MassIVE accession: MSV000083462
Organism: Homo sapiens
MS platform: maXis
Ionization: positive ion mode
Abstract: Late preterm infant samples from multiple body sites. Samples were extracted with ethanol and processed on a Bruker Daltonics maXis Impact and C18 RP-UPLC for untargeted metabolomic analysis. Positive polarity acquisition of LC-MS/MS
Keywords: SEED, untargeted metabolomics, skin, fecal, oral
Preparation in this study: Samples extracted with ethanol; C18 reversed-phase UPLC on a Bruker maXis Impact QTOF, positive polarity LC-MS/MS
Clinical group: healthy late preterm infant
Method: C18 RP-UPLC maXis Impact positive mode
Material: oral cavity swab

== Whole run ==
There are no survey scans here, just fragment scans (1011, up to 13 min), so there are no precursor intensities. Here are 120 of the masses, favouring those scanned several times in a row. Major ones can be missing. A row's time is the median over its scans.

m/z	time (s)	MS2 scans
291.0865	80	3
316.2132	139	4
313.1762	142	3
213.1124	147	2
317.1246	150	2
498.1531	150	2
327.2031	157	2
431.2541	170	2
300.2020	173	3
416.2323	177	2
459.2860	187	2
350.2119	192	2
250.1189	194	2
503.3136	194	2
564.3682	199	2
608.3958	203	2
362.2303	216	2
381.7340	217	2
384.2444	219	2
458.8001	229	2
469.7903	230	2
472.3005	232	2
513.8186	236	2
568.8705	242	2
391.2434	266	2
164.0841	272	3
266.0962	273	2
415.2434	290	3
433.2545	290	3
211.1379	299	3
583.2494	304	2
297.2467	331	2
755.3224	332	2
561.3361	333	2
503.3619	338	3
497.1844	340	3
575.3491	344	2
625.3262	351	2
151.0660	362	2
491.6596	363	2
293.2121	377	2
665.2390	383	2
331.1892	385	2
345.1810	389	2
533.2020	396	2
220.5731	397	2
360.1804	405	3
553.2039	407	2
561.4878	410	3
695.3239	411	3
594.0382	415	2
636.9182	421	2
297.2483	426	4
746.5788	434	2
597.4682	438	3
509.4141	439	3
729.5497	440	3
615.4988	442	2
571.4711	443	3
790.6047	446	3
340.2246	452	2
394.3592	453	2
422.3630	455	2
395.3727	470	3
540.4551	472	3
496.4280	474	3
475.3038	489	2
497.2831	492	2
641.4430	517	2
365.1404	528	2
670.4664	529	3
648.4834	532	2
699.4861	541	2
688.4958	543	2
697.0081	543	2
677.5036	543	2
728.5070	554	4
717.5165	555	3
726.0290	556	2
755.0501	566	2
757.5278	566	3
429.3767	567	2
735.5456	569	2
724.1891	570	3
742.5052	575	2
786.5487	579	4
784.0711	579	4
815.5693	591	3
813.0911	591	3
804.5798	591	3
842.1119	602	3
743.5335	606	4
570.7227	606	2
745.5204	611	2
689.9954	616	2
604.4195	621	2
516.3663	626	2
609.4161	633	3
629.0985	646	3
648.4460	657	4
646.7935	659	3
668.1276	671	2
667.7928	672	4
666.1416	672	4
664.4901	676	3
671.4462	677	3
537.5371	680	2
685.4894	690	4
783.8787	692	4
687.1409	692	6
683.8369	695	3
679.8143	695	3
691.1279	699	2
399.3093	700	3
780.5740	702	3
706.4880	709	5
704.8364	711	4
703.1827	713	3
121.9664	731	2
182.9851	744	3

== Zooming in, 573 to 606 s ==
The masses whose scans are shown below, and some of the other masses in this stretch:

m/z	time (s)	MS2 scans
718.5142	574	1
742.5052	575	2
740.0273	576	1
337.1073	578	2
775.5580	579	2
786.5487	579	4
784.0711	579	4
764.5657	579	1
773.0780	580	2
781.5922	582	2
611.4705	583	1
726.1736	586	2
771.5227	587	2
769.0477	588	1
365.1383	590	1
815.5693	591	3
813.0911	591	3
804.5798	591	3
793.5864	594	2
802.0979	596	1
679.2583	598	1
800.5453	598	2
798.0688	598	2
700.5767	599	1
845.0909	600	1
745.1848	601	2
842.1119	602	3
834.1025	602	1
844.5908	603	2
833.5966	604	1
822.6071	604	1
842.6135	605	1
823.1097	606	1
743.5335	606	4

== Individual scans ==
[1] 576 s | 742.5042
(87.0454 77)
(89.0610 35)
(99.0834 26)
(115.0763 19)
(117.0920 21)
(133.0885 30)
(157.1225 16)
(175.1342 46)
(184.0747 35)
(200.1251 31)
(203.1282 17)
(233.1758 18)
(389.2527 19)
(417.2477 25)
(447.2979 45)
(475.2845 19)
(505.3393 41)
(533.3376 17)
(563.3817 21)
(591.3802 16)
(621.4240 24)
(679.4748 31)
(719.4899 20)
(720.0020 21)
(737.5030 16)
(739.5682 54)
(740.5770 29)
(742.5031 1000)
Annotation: Low-mass fragments fit 89.0610 C4H9O2+, 87.0454 C4H7O2+. Often a marker: 89.0610 (polyethylene glycol unit); isomers are possible.

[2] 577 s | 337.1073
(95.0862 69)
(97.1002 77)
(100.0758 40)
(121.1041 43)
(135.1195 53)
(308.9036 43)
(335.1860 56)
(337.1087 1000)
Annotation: Best ion formula, uncertain: C18H18NaO5+. This scan alone may not settle the call.

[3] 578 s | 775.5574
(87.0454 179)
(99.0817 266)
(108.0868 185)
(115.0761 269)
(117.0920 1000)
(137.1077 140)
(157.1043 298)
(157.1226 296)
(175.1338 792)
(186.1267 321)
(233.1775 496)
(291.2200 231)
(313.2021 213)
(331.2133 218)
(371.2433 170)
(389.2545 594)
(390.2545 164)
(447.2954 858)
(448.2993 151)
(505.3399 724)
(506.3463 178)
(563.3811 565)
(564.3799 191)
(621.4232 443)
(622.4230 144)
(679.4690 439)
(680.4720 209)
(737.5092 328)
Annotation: Low-mass fragments fit 137.1077 C8H13N2+, 99.0817 C6H11O+, 87.0454 C4H7O2+.

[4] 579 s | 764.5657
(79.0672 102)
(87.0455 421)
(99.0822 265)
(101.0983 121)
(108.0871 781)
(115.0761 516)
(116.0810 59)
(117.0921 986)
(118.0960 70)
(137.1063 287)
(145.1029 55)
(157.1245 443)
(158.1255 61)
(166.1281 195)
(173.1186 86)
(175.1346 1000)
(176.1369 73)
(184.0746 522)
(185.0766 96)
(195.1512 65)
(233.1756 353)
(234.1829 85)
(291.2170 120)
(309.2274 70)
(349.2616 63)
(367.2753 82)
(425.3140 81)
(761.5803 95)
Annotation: Tentatively the lipid PC O-36:6 (C44H78NO7P, [M+H]+). This scan alone may not settle the call. (p = 0.67)

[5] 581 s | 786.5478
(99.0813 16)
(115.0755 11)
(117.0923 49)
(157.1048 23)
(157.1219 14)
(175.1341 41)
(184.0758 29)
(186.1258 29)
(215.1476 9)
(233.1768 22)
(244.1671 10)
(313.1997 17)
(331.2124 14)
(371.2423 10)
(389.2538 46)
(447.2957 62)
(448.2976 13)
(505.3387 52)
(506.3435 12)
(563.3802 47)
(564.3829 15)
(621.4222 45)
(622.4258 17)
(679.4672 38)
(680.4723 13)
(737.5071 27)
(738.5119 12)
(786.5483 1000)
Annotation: Comes out with scan 4, and together they fit one molecule, C44H78NO7P, as [M+H]+ there and [M+Na]+ here. Without that clue: Low-mass fragments fit 117.0923 C6H13O2+.

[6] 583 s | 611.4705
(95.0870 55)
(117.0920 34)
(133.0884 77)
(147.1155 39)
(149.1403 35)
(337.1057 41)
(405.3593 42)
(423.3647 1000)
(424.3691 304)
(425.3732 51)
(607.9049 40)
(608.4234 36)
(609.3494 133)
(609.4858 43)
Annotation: Ion C39H63O5+, likely [M+H]+ of C39H62O5; structure open. (p = 0.88)

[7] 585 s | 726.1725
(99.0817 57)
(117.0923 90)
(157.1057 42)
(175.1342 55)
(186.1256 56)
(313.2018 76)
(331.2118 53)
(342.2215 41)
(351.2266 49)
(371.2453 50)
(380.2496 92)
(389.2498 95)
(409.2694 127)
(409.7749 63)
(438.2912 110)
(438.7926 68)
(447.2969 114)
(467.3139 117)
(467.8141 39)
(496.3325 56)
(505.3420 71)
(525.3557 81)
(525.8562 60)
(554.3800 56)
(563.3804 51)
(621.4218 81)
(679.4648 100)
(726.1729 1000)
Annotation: Low-mass fragments fit 117.0923 C6H13O2+, 99.0817 C6H11O+.

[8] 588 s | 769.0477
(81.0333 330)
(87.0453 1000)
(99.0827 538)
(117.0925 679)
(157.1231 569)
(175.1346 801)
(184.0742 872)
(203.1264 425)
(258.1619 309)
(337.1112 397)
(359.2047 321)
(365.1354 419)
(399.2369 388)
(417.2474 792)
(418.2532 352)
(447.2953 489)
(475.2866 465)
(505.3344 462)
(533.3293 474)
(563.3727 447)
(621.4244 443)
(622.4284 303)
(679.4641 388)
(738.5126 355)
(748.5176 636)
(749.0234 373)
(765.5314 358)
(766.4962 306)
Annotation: Low-mass fragments fit 117.0925 C6H13O2+, 87.0453 C4H7O2+.

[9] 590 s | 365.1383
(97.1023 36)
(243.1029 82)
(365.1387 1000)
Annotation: Best ion formula, uncertain: C20H22NaO5+. This scan alone may not settle the call. (p = 0.86)

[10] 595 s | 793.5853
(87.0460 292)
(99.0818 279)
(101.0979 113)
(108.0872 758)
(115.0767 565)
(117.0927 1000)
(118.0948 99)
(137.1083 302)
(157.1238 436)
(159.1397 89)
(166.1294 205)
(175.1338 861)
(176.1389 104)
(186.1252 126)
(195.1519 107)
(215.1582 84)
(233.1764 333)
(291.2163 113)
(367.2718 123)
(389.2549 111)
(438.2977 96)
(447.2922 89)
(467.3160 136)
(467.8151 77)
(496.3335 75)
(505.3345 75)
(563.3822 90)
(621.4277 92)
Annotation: Low-mass fragments fit 157.1238 C9H17O2+, 137.1083 C8H13N2+, 117.0927 C6H13O2+, 115.0767 C6H11O2+, 99.0818 C6H11O+.

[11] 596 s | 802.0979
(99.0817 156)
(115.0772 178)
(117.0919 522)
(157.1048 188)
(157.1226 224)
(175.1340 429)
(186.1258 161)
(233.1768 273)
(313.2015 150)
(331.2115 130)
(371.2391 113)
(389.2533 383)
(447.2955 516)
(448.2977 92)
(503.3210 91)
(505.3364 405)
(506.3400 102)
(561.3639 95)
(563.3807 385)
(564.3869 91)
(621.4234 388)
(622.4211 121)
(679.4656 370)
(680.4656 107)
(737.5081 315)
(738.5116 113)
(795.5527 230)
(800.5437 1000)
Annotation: Low-mass fragments fit 99.0817 C6H11O+.

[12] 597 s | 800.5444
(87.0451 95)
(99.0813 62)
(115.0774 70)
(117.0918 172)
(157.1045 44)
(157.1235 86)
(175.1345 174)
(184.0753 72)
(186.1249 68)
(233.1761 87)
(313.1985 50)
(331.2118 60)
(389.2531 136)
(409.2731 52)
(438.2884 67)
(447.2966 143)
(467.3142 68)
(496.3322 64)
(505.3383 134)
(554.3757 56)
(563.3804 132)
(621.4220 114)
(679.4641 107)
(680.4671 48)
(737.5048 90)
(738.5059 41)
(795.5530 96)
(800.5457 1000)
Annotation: Low-mass fragments fit 87.0451 C4H7O2+.

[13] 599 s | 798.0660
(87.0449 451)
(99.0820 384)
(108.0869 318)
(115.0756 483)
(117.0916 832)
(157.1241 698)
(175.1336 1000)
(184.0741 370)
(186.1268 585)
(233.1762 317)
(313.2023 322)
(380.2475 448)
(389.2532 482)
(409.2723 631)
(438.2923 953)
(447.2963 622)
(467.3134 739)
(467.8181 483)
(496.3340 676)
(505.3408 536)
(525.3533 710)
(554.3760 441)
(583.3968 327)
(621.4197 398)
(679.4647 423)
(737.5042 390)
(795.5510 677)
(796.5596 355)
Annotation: Low-mass fragments fit 157.1241 C9H17O2+, 99.0820 C6H11O+, 87.0449 C4H7O2+.

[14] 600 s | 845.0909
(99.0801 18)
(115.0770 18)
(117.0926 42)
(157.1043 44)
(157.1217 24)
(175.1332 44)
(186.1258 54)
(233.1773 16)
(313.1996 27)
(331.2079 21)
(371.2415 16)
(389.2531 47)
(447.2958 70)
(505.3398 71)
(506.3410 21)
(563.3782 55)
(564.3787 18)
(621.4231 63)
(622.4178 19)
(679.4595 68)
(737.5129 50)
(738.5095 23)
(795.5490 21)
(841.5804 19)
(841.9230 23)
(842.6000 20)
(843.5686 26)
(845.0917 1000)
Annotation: Low-mass fragments fit 117.0926 C6H13O2+, 115.0770 C6H11O2+.

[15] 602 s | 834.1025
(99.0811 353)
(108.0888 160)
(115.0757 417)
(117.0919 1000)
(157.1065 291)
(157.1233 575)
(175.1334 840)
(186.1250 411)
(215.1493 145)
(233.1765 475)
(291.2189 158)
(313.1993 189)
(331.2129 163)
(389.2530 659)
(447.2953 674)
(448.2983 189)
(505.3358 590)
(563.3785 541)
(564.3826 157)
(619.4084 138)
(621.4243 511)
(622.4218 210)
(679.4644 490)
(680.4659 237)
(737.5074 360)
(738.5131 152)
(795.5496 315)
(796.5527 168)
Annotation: No confident match or formula.

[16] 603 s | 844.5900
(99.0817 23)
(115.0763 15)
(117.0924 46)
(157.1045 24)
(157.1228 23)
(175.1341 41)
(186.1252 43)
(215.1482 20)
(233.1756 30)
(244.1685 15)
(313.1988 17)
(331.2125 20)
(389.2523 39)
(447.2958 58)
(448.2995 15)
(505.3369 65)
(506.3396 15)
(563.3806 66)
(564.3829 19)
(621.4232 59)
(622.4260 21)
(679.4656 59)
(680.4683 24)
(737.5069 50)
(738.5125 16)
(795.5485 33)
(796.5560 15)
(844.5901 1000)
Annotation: Low-mass fragments fit 117.0924 C6H13O2+, 99.0817 C6H11O+.

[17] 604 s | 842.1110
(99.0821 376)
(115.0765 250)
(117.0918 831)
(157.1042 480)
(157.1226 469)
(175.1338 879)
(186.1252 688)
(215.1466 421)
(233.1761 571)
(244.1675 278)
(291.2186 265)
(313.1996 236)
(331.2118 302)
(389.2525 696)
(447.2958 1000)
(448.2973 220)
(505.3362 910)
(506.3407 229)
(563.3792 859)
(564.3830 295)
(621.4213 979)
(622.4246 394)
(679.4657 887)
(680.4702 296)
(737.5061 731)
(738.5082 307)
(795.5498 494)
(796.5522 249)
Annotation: Low-mass fragments fit 99.0821 C6H11O+.

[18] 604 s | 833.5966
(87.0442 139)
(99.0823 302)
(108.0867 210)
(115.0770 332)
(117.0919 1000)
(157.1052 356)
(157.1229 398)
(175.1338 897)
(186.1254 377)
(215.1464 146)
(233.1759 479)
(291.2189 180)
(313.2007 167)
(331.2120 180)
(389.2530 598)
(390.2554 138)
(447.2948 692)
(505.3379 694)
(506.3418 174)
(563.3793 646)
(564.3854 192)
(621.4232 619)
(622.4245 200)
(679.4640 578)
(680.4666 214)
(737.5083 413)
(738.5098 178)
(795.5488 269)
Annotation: Low-mass fragments fit 115.0770 C6H11O2+, 87.0442 C4H7O2+.

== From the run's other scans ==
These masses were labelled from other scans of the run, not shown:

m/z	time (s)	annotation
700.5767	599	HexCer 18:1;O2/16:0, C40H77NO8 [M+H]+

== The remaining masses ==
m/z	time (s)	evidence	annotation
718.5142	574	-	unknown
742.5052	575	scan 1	unknown
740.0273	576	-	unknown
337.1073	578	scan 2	tentatively C18H18NaO5+
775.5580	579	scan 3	unknown
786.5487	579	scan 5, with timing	probably [M+Na]+ of the molecule that gives 764.5657 (tentatively PC O-36:6)
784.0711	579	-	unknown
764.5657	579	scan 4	tentatively PC O-36:6, C44H78NO7P [M+H]+
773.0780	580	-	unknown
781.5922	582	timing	probably [M+NH4]+ of the molecule that gives 764.5657 (tentatively PC O-36:6)
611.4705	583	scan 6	probably C39H62O5 [M+H]+
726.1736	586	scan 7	unknown
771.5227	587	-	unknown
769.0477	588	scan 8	unknown
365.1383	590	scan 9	tentatively C20H22NaO5+
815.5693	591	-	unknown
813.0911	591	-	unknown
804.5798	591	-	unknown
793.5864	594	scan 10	unknown
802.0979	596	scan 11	unknown
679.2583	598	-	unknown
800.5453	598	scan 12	unknown
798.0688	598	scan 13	unknown
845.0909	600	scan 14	unknown
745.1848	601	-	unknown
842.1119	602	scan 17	unknown
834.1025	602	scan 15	unknown
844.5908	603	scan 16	unknown
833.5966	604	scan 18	unknown
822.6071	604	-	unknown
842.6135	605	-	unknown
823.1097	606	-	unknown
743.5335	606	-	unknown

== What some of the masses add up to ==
- At 579 s, 3 masses probably come from one molecule, tentatively PC O-36:6 (C44H78NO7P): 764.5657 [M+H]+, 786.5487 [M+Na]+ and 781.5922 [M+NH4]+.